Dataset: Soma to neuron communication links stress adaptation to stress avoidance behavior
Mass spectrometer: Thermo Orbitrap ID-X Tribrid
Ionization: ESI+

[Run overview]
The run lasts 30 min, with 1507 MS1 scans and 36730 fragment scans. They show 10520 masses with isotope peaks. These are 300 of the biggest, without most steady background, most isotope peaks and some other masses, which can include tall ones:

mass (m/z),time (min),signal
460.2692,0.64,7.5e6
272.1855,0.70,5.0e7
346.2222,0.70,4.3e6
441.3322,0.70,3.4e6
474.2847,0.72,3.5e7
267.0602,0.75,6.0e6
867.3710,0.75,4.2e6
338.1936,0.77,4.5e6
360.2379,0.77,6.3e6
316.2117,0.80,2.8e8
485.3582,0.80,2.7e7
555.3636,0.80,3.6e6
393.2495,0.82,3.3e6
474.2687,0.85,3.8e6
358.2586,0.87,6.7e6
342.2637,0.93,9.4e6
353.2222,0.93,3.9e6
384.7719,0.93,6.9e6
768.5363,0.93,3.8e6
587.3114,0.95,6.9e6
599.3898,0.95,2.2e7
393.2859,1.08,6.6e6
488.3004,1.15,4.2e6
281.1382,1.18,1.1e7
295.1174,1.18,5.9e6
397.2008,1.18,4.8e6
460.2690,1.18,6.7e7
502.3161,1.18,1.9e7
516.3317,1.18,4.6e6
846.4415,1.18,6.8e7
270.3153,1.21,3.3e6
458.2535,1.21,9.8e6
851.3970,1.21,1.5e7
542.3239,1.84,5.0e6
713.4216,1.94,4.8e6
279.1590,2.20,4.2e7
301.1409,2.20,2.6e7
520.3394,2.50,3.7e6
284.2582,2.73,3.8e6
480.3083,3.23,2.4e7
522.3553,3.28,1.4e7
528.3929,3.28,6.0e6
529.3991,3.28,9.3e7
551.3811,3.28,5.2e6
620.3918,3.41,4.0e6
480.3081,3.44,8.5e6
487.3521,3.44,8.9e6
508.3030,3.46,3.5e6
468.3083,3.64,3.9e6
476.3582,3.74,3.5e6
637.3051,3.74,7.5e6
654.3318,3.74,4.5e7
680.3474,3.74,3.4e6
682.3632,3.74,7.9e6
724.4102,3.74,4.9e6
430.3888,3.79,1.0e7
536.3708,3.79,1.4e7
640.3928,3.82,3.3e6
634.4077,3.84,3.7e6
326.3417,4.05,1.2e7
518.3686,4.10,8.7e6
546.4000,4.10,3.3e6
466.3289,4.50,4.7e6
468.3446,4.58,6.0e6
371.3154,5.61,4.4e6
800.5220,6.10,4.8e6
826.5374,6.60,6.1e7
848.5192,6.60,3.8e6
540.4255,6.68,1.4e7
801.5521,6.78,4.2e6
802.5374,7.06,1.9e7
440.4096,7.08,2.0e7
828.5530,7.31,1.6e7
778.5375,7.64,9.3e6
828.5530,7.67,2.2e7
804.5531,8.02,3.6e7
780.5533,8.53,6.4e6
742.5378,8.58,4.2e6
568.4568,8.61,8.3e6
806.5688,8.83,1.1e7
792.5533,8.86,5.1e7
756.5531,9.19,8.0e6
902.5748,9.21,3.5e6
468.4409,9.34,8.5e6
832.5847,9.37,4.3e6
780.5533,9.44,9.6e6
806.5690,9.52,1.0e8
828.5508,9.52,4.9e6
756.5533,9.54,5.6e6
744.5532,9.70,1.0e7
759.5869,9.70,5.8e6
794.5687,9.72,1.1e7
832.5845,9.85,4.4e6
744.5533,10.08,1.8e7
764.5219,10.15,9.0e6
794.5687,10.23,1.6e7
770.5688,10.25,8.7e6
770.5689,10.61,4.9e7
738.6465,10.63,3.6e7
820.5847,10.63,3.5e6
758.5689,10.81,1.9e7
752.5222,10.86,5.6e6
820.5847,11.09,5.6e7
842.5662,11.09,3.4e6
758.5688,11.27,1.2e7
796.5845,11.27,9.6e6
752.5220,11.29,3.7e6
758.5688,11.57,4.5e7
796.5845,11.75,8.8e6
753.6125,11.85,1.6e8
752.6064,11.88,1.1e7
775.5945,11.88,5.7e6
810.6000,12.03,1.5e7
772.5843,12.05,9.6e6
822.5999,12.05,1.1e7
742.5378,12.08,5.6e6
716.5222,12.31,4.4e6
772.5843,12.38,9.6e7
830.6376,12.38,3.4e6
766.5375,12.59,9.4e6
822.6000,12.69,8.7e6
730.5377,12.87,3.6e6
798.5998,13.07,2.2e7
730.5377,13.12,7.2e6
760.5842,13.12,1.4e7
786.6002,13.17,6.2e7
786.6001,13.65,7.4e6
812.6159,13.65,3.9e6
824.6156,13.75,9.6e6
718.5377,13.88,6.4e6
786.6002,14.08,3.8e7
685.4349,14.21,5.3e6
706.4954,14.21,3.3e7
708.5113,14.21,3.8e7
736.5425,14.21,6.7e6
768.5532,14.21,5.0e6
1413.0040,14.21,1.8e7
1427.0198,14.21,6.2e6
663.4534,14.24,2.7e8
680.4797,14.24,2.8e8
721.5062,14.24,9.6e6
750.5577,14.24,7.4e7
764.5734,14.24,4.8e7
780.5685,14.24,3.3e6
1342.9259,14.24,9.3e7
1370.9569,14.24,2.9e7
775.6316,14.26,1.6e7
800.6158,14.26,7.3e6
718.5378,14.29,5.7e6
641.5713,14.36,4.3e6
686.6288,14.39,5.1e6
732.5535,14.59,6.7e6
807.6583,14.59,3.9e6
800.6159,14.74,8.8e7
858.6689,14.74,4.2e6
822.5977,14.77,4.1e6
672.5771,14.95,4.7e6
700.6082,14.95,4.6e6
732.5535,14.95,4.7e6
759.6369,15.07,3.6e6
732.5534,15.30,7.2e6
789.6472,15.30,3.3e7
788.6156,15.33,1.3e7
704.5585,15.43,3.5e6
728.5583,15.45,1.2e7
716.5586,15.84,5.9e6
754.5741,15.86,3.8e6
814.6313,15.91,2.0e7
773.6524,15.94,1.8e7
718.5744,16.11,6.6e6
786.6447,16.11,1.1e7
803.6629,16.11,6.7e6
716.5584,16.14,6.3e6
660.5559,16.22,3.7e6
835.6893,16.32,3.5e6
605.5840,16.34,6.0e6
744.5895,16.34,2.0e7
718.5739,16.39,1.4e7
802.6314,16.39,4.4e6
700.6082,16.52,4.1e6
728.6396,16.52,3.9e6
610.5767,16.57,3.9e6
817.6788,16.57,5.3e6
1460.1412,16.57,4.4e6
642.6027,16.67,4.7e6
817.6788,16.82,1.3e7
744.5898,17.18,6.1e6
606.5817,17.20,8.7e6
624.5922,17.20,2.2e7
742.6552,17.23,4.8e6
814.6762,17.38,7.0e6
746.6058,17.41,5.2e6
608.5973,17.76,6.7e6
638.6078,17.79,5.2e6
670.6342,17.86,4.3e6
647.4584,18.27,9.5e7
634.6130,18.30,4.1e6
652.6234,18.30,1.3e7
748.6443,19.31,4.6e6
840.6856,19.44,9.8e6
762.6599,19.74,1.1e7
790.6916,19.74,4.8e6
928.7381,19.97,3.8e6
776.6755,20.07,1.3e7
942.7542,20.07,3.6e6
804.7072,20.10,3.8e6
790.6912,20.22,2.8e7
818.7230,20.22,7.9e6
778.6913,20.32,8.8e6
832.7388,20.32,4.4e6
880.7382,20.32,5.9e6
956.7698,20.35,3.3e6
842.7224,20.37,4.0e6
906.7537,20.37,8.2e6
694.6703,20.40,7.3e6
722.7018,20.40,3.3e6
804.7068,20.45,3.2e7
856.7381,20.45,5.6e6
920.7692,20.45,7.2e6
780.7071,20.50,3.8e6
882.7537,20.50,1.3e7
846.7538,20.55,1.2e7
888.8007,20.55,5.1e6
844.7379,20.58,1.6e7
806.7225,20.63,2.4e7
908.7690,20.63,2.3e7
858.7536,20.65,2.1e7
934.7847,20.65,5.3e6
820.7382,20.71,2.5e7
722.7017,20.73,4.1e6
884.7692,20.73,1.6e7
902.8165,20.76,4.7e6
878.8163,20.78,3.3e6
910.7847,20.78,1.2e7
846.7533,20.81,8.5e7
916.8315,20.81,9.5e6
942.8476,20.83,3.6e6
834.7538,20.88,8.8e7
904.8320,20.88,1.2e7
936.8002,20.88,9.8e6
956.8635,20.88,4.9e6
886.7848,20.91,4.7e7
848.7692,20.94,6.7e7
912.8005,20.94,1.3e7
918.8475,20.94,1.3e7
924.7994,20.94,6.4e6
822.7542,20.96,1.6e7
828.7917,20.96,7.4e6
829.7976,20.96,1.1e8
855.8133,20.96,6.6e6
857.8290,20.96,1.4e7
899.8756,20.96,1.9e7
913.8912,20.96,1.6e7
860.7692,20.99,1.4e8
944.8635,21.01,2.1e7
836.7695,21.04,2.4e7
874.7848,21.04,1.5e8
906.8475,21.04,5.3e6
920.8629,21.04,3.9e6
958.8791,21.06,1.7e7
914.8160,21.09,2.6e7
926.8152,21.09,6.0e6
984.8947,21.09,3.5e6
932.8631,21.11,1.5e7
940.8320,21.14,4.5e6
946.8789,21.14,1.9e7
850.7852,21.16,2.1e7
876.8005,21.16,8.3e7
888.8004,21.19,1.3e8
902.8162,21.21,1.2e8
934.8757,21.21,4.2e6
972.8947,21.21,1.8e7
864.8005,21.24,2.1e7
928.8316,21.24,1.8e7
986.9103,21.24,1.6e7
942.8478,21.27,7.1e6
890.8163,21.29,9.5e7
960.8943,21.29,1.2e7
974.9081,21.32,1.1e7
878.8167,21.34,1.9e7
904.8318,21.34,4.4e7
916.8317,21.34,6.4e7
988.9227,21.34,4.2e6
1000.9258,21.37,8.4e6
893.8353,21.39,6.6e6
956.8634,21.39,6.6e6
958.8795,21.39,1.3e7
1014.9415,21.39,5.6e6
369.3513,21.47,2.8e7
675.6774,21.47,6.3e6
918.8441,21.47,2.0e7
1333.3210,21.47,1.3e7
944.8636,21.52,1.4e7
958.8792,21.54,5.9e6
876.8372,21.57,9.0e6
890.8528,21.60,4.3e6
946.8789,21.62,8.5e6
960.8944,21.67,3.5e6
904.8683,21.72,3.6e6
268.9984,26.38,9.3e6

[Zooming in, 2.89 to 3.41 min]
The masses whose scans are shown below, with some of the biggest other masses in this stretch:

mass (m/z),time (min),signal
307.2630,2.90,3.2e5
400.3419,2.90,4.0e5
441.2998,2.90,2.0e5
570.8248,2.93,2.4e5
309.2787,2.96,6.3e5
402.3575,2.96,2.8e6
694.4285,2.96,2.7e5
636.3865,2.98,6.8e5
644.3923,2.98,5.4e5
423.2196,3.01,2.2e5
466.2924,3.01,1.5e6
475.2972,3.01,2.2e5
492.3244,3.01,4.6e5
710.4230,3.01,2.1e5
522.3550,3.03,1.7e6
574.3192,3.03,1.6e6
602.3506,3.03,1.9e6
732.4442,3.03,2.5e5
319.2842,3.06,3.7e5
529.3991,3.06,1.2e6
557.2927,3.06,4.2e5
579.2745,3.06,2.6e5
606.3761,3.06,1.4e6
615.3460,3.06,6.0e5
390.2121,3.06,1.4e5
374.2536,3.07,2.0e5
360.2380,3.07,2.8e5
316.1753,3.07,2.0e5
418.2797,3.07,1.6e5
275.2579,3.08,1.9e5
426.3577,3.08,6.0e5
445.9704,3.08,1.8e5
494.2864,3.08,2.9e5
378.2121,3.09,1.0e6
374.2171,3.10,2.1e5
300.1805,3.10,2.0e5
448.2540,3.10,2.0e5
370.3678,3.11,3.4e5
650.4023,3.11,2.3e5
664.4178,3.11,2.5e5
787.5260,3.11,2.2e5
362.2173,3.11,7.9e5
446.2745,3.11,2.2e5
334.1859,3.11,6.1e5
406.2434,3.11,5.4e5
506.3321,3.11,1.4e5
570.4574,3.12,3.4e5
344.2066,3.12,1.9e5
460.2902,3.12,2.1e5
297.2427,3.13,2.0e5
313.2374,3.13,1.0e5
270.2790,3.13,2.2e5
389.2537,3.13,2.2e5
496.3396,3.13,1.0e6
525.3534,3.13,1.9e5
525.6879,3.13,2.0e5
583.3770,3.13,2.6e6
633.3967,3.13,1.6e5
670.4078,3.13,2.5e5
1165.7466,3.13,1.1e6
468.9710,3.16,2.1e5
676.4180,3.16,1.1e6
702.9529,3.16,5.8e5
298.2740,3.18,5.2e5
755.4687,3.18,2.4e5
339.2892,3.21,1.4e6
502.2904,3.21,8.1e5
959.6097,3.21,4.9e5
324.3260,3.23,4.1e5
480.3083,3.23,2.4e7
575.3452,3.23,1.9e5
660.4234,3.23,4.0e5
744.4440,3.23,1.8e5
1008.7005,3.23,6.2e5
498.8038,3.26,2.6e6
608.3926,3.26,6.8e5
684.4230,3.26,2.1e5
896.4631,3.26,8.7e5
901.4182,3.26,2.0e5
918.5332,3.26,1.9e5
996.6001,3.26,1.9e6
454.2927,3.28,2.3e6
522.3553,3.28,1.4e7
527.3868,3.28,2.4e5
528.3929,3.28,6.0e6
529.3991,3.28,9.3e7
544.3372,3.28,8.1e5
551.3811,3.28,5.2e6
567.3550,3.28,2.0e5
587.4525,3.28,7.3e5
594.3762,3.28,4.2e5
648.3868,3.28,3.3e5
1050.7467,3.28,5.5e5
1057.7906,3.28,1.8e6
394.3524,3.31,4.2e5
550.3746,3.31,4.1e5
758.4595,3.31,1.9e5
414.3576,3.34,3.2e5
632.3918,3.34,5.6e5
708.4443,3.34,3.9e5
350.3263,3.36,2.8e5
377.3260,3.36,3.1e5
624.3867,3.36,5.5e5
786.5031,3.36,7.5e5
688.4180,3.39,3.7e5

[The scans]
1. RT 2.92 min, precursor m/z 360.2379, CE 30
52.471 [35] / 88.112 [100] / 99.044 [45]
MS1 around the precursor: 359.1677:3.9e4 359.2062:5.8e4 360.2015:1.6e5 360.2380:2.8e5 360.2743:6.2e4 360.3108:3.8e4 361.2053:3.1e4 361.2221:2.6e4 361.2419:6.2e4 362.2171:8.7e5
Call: Composition C18H34NO6+; not identified further. A better scan would help confirm this.
Peaks:
88.112 = C5H14N+
99.044 = C5H7O2+

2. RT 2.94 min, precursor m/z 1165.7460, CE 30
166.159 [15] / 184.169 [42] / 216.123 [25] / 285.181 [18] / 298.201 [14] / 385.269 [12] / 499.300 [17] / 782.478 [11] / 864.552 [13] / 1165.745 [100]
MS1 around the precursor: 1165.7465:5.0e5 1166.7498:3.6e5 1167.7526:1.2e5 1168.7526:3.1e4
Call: By mass alone: 166.159 C11H20N+.

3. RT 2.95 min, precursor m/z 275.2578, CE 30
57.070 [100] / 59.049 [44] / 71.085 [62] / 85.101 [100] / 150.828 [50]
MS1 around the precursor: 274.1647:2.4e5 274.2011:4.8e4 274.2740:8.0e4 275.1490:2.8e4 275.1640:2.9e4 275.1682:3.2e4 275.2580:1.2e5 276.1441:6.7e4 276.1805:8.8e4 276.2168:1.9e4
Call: Ion C16H35O3+, likely [M+H]+ of C16H34O3; structure open.
Peaks:
57.070 = C4H9+
59.049 = C3H7O+
71.085 = C5H11+
85.101 = C6H13+
Chance of each structure for C16H34O3 [M+H]+:
17% 2-(2-dodecoxyethoxy)ethanol, CCCCCCCCCCCCOCCOCCO
3% 6-(6-hydroxy-5,5-dimethylhexoxy)-2,2-dimethylhexan-1-ol, CC(C)(CO)CCCCOCCCCC(C)(C)CO
80% other

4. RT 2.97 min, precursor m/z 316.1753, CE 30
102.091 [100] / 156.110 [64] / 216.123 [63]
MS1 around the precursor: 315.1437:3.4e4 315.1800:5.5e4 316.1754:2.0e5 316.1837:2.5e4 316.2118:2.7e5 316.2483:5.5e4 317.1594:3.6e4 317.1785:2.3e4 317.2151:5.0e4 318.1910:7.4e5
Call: Ion formula probably C15H26NO6+. A better scan would help confirm this. The spectrum may be mixed.
Peaks:
102.091 = C5H12NO+
216.123 = C10H18NO4+

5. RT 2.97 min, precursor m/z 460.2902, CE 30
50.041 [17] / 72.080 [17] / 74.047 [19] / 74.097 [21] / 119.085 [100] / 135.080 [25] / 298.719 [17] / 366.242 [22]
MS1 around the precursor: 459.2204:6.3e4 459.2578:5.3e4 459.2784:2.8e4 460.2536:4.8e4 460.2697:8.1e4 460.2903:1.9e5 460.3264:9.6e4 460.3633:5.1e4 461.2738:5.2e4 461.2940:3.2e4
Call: By mass alone: 135.080 C9H11O+, 119.085 C9H11+, 74.097 C4H12N+. The spectrum may be mixed.

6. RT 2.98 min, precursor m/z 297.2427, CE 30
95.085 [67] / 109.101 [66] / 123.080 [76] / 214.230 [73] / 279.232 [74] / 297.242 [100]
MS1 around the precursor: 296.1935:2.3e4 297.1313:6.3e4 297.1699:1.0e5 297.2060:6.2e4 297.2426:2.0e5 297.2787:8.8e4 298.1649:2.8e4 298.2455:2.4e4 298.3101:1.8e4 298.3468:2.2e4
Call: Ion formula probably C18H33O3+. The spectrum may be mixed.
Peaks:
95.085 = C7H11+
109.101 = C8H13+
123.080 = C8H11O+
279.232 = C18H31O2+
297.242 = precursor

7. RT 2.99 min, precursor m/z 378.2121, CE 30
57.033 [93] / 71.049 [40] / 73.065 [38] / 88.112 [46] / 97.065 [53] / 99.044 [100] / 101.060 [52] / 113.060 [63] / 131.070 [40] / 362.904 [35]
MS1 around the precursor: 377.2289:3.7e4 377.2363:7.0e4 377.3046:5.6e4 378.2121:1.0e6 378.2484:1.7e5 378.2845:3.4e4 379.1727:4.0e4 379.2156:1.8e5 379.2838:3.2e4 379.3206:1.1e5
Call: Composition C17H32NO8+; not identified further. A better scan would help confirm this.
Peaks:
57.033 = C3H5O+
71.049 = C4H7O+
73.065 = C4H9O+
97.065 = C6H9O+
99.044 = C5H7O2+
101.060 = C5H9O2+
113.060 = C6H9O2+
131.070 = C6H11O3+

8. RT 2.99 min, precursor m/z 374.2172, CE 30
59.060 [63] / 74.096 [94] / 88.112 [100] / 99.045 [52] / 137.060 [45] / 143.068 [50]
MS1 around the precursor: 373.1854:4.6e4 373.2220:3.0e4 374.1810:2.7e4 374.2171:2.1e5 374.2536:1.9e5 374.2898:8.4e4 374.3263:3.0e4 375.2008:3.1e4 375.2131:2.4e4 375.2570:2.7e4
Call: Ion formula probably C18H32NO7+. A better scan would help confirm this. The spectrum may be mixed.
Peaks:
74.096 = C4H12N+
88.112 = C5H14N+
99.045 = C5H7O2+
137.060 = C8H9O2+

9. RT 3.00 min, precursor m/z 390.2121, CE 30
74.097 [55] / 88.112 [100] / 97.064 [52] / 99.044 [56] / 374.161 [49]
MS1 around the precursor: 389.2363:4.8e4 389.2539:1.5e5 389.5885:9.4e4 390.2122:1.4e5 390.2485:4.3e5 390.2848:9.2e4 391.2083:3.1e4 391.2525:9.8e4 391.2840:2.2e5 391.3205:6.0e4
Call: Ion formula probably C18H32NO8+. The spectrum may be mixed.
Peaks:
74.097 = C4H12N+
88.112 = C5H14N+
97.064 = C6H9O+
99.044 = C5H7O2+

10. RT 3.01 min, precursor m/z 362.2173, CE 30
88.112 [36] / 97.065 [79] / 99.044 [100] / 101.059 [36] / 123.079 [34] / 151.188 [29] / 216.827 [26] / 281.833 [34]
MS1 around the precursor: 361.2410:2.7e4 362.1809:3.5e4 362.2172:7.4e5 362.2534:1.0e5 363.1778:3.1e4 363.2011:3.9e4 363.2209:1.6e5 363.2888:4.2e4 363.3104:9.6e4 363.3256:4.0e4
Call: Composition C17H32NO7+; not identified further. A better scan would help confirm this.
Peaks:
97.065 = C6H9O+
99.044 = C5H7O2+
101.059 = C5H9O2+
123.079 = C8H11O+

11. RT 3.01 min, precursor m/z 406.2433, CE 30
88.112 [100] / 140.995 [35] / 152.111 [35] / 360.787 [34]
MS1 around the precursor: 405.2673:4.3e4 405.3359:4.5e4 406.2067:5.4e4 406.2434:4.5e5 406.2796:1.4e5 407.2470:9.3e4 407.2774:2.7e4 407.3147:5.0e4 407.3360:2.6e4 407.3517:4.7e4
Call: Composition C19H36NO8+; not identified further. A better scan would help confirm this. Some main peaks are unassigned, so the spectrum may be mixed.

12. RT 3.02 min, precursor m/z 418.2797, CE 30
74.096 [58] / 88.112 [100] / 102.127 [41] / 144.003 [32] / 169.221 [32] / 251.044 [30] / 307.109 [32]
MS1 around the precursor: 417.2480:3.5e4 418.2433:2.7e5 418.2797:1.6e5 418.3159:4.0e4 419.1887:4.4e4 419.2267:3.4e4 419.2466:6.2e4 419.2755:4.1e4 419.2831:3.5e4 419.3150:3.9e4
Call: Ion formula probably C21H40NO7+. A better scan would help confirm this. The spectrum may be mixed.
Peaks:
74.096 = C4H12N+
88.112 = C5H14N+
102.127 = C6H16N+

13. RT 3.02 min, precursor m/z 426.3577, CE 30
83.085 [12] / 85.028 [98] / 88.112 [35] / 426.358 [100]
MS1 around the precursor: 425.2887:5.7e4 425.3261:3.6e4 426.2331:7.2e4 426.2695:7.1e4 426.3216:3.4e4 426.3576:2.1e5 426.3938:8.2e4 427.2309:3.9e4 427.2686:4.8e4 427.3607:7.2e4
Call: Composition C25H48NO4+; not identified further. Class: Fatty Acyls.
Peaks:
83.085 = C6H11+
85.028 = C4H5O2+
88.112 = C5H14N+
426.358 = precursor

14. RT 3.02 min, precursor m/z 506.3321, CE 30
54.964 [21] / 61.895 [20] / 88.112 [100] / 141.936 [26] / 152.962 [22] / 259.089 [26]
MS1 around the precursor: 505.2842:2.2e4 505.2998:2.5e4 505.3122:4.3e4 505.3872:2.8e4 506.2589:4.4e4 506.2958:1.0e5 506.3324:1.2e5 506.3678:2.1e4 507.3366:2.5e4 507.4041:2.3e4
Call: Tentative formulas, best first: C25H48NO9+, score 0.29. By mass alone: 88.112 C5H14N+. The spectrum may be mixed.

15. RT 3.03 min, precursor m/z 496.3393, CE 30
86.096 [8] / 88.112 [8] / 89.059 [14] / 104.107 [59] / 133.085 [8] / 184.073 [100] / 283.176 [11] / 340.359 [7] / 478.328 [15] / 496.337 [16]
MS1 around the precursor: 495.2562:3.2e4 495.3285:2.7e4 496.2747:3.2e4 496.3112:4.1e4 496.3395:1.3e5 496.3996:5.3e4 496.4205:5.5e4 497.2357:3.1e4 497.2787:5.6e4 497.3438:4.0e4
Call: Composition C24H51NO7P+; not identified further. Class: Glycerophospholipids.
Peaks:
86.096 = C5H12N+
88.112 = C5H14N+
104.107 = C5H14NO+
184.073 = C5H15NO4P+
478.328 = C24H49NO6P+
496.337 = precursor

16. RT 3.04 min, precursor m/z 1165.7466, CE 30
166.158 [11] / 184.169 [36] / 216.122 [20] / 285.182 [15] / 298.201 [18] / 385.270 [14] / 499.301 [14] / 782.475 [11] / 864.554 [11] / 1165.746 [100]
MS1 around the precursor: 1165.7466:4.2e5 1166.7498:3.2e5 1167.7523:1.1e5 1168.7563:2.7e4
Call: By mass alone: 166.158 C11H20N+.

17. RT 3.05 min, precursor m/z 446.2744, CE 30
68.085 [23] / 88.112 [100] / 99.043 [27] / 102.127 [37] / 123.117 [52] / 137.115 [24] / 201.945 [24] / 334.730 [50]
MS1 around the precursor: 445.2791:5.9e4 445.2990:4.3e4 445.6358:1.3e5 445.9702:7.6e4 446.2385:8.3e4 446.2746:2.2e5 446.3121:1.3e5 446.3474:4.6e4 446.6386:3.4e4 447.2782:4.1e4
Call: By mass alone: 123.117 C9H15+, 102.127 C6H16N+, 88.112 C5H14N+. The spectrum may be mixed.

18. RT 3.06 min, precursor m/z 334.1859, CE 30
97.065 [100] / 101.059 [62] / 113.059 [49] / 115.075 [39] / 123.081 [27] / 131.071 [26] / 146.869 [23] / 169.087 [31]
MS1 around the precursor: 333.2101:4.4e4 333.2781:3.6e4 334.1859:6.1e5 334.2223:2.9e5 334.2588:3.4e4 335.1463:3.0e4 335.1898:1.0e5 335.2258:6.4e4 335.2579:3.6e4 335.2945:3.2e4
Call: Ion C15H28NO7+, likely [M+NH4]+ of C15H24O7; structure open.
Peaks:
97.065 = C6H9O+
101.059 = C5H9O2+
113.059 = C6H9O2+
115.075 = C6H11O2+
123.081 = C8H11O+
131.071 = C6H11O3+

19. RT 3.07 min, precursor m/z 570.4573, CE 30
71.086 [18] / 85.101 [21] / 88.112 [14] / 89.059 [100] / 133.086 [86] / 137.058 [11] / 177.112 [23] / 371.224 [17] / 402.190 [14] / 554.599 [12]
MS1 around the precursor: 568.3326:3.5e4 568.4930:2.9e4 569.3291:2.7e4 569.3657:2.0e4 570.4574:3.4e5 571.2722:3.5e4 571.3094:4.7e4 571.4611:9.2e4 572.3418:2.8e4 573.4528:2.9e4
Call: Ion C29H64NO9+, likely [M+NH4]+ of C29H60O9; structure open. Class: Organooxygen compounds.
Peaks:
71.086 = C5H11+
85.101 = C6H13+
89.059 = C4H9O2+
133.086 = C6H13O3+
177.112 = C8H17O4+
Chance of each structure for C29H60O9 [M+NH4]+:
26% CCCCCCCCCCCC(C)OCCOCCOCCOCCOCCOCCOCCOCCO
14% CCCCCCCCCCCCCOCCOCCOCCOCCOCCOCCOCCOCCO
4% CCCCCCCCCCC(CC)OCCOCCOCCOCCOCCOCCOCCOCCO (in silico)
3% CCCCCCC(CCCCCC)OCCOCCOCCOCCOCCOCCOCCOCCO (in silico)
53% other

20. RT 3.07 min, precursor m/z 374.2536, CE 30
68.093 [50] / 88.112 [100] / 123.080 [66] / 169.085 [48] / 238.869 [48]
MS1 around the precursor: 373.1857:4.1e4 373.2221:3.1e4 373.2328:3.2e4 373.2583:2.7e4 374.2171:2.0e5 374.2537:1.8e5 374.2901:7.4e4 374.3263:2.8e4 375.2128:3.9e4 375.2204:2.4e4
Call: Ion formula probably C19H36NO6+. A better scan would help confirm this. The spectrum may be mixed.
Peaks:
88.112 = C5H14N+
123.080 = C8H11O+
169.085 = C9H13O3+

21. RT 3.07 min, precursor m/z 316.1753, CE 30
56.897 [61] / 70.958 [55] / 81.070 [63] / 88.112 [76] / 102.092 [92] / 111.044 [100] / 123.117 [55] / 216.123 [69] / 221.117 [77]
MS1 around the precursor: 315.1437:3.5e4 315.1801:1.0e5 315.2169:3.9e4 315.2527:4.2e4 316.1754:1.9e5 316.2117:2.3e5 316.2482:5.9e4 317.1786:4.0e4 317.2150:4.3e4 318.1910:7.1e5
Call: Ion formula probably C15H26NO6+. The spectrum may be mixed.
Peaks:
81.070 = C6H9+
88.112 = C5H14N+
102.092 = C5H12NO+
111.044 = C6H7O2+
123.117 = C9H15+
216.123 = C10H18NO4+
221.117 = C13H17O3+

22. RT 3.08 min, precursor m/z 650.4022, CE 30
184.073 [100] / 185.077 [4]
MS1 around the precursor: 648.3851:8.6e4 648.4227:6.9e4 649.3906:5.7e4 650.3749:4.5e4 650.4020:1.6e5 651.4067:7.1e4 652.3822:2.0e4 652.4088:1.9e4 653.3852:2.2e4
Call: Ion formula probably C32H61NO10P+. Class: Glycerophospholipids.
Peaks:
184.073 = C5H15NO4P+

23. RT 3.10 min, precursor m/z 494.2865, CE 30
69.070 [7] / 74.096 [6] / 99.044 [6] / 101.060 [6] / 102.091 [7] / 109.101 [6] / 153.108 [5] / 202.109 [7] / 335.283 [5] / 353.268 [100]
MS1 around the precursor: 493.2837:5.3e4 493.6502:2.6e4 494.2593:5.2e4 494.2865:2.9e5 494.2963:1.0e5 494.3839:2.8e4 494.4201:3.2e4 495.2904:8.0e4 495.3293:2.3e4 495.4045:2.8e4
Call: Tentative formulas, best first: C25H40N3O7+, score 0.09. Precursor loses C2H8NO4P to 353.268. By mass alone: 109.101 C8H13+, 102.091 C5H12NO+, 101.060 C5H9O2+, 99.044 C5H7O2+, 74.096 C4H12N+, 69.070 C5H9+. The spectrum may be mixed.

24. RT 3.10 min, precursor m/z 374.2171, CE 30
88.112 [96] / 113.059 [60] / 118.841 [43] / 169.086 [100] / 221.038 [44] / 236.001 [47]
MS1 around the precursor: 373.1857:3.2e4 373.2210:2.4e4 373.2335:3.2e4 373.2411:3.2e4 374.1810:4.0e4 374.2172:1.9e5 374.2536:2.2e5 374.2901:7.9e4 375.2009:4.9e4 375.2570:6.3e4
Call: Ion formula probably C18H32NO7+. A better scan would help confirm this. The spectrum may be mixed.
Peaks:
88.112 = C5H14N+
113.059 = C6H9O2+
169.086 = C9H13O3+

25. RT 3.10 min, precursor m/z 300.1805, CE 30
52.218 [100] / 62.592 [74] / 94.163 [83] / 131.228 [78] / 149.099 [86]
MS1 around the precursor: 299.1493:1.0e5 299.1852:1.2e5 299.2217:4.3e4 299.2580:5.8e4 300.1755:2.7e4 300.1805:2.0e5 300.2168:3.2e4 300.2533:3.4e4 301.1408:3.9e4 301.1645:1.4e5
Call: Ion formula probably C15H26NO5+. Another ion of the same compound would help confirm this. Some main peaks are unassigned, so the spectrum may be mixed.

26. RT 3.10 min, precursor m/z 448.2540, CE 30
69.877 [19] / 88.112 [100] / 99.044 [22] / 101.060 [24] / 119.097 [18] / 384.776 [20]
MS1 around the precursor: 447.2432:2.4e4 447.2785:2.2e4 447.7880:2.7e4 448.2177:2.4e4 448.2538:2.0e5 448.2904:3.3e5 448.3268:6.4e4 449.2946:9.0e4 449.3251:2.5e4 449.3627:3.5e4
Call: By mass alone: 101.060 C5H9O2+, 99.044 C5H7O2+, 88.112 C5H14N+. The spectrum may be mixed.

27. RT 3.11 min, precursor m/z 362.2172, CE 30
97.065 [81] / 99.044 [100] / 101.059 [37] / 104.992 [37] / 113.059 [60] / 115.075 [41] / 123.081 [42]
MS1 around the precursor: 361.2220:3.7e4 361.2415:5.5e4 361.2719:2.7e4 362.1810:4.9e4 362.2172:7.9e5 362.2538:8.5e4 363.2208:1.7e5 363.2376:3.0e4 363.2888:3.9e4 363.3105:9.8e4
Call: Composition C17H32NO7+; not identified further.
Peaks:
97.065 = C6H9O+
99.044 = C5H7O2+
101.059 = C5H9O2+
113.059 = C6H9O2+
115.075 = C6H11O2+
123.081 = C8H11O+

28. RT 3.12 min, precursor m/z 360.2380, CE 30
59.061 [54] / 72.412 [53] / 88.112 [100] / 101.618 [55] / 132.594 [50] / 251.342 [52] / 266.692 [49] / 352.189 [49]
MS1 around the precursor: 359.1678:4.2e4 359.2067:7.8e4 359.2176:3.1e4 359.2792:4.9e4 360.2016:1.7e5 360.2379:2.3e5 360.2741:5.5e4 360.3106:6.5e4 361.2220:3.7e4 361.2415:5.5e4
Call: Composition C18H34NO6+; not identified further. A better scan would help confirm this. Some main peaks are unassigned, so the spectrum may be mixed. The spectrum may be mixed.

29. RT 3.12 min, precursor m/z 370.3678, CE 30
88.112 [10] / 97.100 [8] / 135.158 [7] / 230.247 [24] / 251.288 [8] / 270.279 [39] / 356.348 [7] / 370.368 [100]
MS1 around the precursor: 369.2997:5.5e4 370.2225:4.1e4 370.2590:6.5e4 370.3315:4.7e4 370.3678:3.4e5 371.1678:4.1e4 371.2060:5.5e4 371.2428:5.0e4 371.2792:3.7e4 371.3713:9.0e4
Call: Ion formula probably C23H48NO2+.
Peaks:
88.112 = C5H14N+
97.100 = C7H13+
230.247 = C14H32NO+
270.279 = C17H36NO+
370.368 = precursor
Chance of each structure for C23H48NO2 [M]+:
13% CC1(C)CC(O)CC(C)(C)[N+]1(C)CCCCCCCCCCCCCO
87% other

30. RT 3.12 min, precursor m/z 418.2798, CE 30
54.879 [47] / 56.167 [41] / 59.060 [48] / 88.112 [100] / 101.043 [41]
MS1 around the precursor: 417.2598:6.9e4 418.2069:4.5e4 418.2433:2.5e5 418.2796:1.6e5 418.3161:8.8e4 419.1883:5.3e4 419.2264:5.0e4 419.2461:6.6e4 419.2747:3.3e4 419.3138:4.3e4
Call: Ion formula probably C21H40NO7+. A better scan would help confirm this. The spectrum may be mixed.

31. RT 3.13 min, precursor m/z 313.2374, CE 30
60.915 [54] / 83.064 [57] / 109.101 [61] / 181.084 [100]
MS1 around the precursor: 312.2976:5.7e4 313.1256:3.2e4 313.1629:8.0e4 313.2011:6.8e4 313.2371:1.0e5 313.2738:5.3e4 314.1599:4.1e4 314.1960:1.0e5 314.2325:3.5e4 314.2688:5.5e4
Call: Ion formula probably C18H33O4+. Another ion of the same compound would help confirm this. Some main peaks are unassigned, so the spectrum may be mixed. The spectrum may be mixed.

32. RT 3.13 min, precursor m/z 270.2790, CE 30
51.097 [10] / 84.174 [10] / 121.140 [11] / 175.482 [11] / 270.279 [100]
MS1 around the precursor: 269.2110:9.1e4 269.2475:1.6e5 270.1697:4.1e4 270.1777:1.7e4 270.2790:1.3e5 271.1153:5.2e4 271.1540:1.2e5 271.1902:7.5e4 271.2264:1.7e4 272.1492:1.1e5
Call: Composition C17H36NO+; not identified further. A better scan would help confirm this.

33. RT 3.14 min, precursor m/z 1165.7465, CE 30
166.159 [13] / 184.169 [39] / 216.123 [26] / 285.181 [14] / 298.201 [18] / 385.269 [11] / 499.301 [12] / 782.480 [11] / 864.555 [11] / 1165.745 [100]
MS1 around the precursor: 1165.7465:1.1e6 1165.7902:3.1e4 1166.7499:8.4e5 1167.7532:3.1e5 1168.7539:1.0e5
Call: By mass alone: 166.159 C11H20N+.

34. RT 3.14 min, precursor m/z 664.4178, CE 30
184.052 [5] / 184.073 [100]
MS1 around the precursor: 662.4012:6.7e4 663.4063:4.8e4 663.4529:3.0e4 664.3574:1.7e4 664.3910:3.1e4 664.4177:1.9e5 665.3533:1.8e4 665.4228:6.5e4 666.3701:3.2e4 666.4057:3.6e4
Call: Ion formula probably C33H63NO10P+. Another ion of the same compound would help confirm this.
Peaks:
184.073 = C5H15NO4P+

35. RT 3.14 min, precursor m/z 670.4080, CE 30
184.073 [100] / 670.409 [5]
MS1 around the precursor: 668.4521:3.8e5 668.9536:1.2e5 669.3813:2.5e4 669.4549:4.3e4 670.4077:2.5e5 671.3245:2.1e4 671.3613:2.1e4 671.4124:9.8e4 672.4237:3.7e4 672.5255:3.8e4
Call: Ion formula probably C35H61NO9P+. Class: Glycerophospholipids.
Peaks:
184.073 = C5H15NO4P+
670.409 = precursor

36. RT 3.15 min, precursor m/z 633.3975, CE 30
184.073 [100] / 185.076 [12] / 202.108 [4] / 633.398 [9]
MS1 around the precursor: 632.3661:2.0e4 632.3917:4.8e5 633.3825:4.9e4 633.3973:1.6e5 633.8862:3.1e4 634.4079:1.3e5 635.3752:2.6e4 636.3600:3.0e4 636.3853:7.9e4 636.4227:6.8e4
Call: Ion formula probably C32H59NO9P+. Class: Glycerophospholipids. What was isolated is the M+1 isotope of that ion.

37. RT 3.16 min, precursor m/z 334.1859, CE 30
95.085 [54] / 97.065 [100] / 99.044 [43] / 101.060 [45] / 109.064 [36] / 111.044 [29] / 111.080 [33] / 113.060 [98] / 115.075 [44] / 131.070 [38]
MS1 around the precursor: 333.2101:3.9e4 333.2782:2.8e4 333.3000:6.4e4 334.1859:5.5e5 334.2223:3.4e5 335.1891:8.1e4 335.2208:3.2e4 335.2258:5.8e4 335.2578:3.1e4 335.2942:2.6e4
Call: Composition C15H28NO7+; not identified further.
Peaks:
95.085 = C7H11+
97.065 = C6H9O+
99.044 = C5H7O2+
101.060 = C5H9O2+
109.064 = C7H9O+
111.044 = C6H7O2+
111.080 = C7H11O+
113.060 = C6H9O2+
115.075 = C6H11O2+
131.070 = C6H11O3+

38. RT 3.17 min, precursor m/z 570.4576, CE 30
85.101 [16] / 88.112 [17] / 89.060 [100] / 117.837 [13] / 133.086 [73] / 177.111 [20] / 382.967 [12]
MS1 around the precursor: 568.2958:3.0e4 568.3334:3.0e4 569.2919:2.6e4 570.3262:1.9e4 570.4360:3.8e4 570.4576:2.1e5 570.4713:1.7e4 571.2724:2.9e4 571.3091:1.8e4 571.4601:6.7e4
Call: Ion C29H64NO9+, likely [M+NH4]+ of C29H60O9; structure open. Class: Organooxygen compounds.
Peaks:
85.101 = C6H13+
89.060 = C4H9O2+
133.086 = C6H13O3+
177.111 = C8H17O4+
Chance of each structure for C29H60O9 [M+NH4]+:
26% CCCCCCCCCCCC(C)OCCOCCOCCOCCOCCOCCOCCOCCO
14% CCCCCCCCCCCCCOCCOCCOCCOCCOCCOCCOCCOCCO
4% CCCCCCCCCCC(CC)OCCOCCOCCOCCOCCOCCOCCOCCO (in silico)
3% CCCCCCC(CCCCCC)OCCOCCOCCOCCOCCOCCOCCOCCO (in silico)
53% other

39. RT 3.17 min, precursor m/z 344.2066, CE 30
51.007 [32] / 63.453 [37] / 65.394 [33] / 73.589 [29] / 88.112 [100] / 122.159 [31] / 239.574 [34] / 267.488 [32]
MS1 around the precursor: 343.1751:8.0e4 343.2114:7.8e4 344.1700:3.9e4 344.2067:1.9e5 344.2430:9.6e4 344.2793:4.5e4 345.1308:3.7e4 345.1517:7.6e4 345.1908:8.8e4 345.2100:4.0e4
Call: Ion formula probably C17H30NO6+. A better scan would help confirm this. Some main peaks are unassigned, so the spectrum may be mixed. The spectrum may be mixed.

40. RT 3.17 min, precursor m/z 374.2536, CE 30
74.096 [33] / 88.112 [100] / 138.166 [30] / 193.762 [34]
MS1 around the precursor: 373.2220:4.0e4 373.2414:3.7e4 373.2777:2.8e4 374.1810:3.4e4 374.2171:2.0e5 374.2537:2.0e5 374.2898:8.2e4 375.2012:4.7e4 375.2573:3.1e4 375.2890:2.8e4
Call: Ion formula probably C19H36NO6+. A better scan would help confirm this. The spectrum may be mixed.
Peaks:
74.096 = C4H12N+
88.112 = C5H14N+

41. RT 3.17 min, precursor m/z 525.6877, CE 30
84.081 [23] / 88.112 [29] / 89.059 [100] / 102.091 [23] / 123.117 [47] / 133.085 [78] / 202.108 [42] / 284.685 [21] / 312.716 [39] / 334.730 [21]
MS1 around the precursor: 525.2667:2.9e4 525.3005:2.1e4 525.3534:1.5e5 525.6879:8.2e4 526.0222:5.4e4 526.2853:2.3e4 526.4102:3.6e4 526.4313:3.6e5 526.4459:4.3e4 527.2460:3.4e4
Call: By mass alone: 133.085 C6H13O3+, 123.117 C9H15+, 102.091 C5H12NO+, 89.059 C4H9O2+, 88.112 C5H14N+, 84.081 C5H10N+. Possible markers: 133.085 (polyethylene glycol unit), 89.059 (polyethylene glycol unit), 84.081 (lysine or pipecolate immonium). The spectrum may be mixed.

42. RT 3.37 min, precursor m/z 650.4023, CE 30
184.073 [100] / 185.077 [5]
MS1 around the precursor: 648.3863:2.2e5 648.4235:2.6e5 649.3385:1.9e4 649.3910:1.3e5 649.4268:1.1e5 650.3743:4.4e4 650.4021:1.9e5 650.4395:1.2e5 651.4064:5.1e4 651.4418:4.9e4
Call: Composition C32H61NO10P+; not identified further. Class: Glycerophospholipids.
Peaks:
184.073 = C5H15NO4P+

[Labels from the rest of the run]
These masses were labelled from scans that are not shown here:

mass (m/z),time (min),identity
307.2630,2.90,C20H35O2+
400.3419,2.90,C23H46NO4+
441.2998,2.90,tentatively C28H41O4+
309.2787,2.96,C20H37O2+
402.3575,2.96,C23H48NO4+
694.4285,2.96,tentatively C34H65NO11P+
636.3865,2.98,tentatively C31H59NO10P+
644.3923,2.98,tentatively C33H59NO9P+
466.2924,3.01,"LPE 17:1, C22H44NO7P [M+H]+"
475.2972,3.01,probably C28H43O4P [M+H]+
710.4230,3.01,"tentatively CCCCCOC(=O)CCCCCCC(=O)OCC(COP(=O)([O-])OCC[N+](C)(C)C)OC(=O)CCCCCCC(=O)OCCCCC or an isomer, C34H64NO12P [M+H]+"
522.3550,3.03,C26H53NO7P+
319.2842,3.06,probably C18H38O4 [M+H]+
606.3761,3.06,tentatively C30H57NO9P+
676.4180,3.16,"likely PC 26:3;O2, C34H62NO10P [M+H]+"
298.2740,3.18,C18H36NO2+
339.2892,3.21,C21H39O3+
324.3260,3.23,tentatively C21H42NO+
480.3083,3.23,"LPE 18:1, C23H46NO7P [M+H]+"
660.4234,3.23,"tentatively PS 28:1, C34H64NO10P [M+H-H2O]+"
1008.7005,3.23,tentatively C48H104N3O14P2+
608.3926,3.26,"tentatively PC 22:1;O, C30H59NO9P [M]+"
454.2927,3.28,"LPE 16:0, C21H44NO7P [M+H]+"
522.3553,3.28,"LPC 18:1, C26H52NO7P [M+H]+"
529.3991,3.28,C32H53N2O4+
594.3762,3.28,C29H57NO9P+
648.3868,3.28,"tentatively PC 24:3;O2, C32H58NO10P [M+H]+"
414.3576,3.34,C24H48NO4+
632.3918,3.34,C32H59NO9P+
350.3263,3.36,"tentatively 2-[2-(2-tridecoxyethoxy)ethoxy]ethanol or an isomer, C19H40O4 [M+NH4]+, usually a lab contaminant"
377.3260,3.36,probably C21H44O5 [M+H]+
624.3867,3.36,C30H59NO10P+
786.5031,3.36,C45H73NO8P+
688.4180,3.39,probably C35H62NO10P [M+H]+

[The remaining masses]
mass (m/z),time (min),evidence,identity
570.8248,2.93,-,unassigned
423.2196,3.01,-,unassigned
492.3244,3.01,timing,probably [M+NH4]+ of the molecule that gives 475.2972 (C28H43O4P)
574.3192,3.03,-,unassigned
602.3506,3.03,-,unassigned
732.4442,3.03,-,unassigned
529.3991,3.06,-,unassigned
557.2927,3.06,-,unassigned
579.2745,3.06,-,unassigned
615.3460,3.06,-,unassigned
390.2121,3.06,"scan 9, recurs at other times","tentatively C18H32NO8+ (the spectrum may be mixed) (perhaps background, or a peak's tail)"
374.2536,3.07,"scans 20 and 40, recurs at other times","tentatively C19H36NO6+ (the spectrum may be mixed) (perhaps background, or a peak's tail)"
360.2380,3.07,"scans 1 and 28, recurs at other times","probably C18H34NO6+ (perhaps background, or a peak's tail)"
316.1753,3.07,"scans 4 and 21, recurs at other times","tentatively C15H26NO6+ (the spectrum may be mixed) (perhaps background, or a peak's tail)"
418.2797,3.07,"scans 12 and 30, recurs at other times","tentatively C21H40NO7+ (the spectrum may be mixed) (perhaps background, or a peak's tail)"
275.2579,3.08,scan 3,probably C16H34O3 [M+H]+
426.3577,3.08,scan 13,C25H48NO4+
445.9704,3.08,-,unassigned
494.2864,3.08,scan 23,unassigned
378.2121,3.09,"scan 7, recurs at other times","probably C17H32NO8+ (perhaps background, or a peak's tail)"
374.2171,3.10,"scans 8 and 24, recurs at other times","tentatively C18H32NO7+ (the spectrum may be mixed) (perhaps background, or a peak's tail)"
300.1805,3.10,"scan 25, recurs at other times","tentatively C15H26NO5+ (the spectrum may be mixed) (perhaps background, or a peak's tail)"
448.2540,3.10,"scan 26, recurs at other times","unassigned (perhaps background, or a peak's tail)"
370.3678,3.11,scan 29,tentatively C23H48NO2+
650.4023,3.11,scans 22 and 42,tentatively C32H61NO10P+
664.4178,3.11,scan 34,tentatively C33H63NO10P+
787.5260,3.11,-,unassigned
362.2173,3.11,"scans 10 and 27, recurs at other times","probably C17H32NO7+ (perhaps background, or a peak's tail)"
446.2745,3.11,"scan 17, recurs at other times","unassigned (perhaps background, or a peak's tail)"
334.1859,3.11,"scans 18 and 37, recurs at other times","probably C15H24O7 [M+NH4]+ (perhaps background, or a peak's tail)"
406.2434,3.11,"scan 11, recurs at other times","probably C19H36NO8+ (the spectrum may be mixed) (perhaps background, or a peak's tail)"
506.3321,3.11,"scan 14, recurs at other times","unassigned (perhaps background, or a peak's tail)"
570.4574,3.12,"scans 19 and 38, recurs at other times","probably C29H60O9 [M+NH4]+ (perhaps background, or a peak's tail)"
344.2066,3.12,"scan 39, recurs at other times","tentatively C17H30NO6+ (the spectrum may be mixed) (perhaps background, or a peak's tail)"
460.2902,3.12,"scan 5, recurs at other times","unassigned (perhaps background, or a peak's tail)"
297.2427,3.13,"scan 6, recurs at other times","tentatively C18H33O3+ (the spectrum may be mixed) (perhaps background, or a peak's tail)"
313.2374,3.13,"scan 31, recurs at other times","tentatively C18H33O4+ (the spectrum may be mixed) (perhaps background, or a peak's tail)"
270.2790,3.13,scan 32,probably C17H36NO+
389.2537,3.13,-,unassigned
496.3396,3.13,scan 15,C24H51NO7P+
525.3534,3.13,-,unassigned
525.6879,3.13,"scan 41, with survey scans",probably an isotope peak of 525.3534
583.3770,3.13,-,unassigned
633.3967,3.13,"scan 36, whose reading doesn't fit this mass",unassigned
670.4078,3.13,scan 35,tentatively C35H61NO9P+
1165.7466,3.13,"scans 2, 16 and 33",unassigned
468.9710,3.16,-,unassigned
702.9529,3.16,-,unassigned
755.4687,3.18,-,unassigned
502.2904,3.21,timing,probably [M+Na]+ of the molecule that gives 480.3083 (LPE 18:1)
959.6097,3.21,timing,probably [2M+H]+ of the molecule that gives 480.3083 (LPE 18:1)
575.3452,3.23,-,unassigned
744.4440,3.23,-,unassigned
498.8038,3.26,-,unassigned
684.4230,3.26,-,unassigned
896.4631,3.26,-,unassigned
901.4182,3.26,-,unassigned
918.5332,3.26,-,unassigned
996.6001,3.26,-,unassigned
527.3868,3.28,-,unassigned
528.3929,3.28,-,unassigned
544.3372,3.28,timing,probably [M+Na]+ of the molecule that gives 522.3553 (LPC 18:1)
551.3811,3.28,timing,probably [M+Na]+ of the molecule that gives 529.3991 (C32H52N2O4)
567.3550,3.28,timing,probably [M+K]+ of the molecule that gives 529.3991 (C32H52N2O4)
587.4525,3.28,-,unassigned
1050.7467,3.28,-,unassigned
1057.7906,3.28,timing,probably [2M+H]+ of the molecule that gives 529.3991 (C32H52N2O4)
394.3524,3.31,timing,probably [M+NH4]+ of the molecule that gives 377.3260 (C21H44O5)
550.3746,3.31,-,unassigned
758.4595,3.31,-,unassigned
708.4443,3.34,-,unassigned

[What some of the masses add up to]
- At 3.01 min, 2 masses probably come from one molecule, C28H43O4P: 475.2972 [M+H]+ and 492.3244 [M+NH4]+.
- At 3.23 min, 3 masses probably come from one molecule, LPE 18:1 (C23H46NO7P): 480.3083 [M+H]+, 502.2904 [M+Na]+ and 959.6097 [2M+H]+.
- At 3.28 min, 2 masses probably come from one molecule, LPC 18:1 (C26H52NO7P): 522.3553 [M+H]+ and 544.3372 [M+Na]+.
- At 3.28 min, 4 masses probably come from one molecule, C32H52N2O4: 529.3991 [M+H]+, 551.3811 [M+Na]+, 567.3550 [M+K]+ and 1057.7906 [2M+H]+.
- At 3.36 min, 2 masses probably come from one molecule, C21H44O5: 377.3260 [M+H]+ and 394.3524 [M+NH4]+.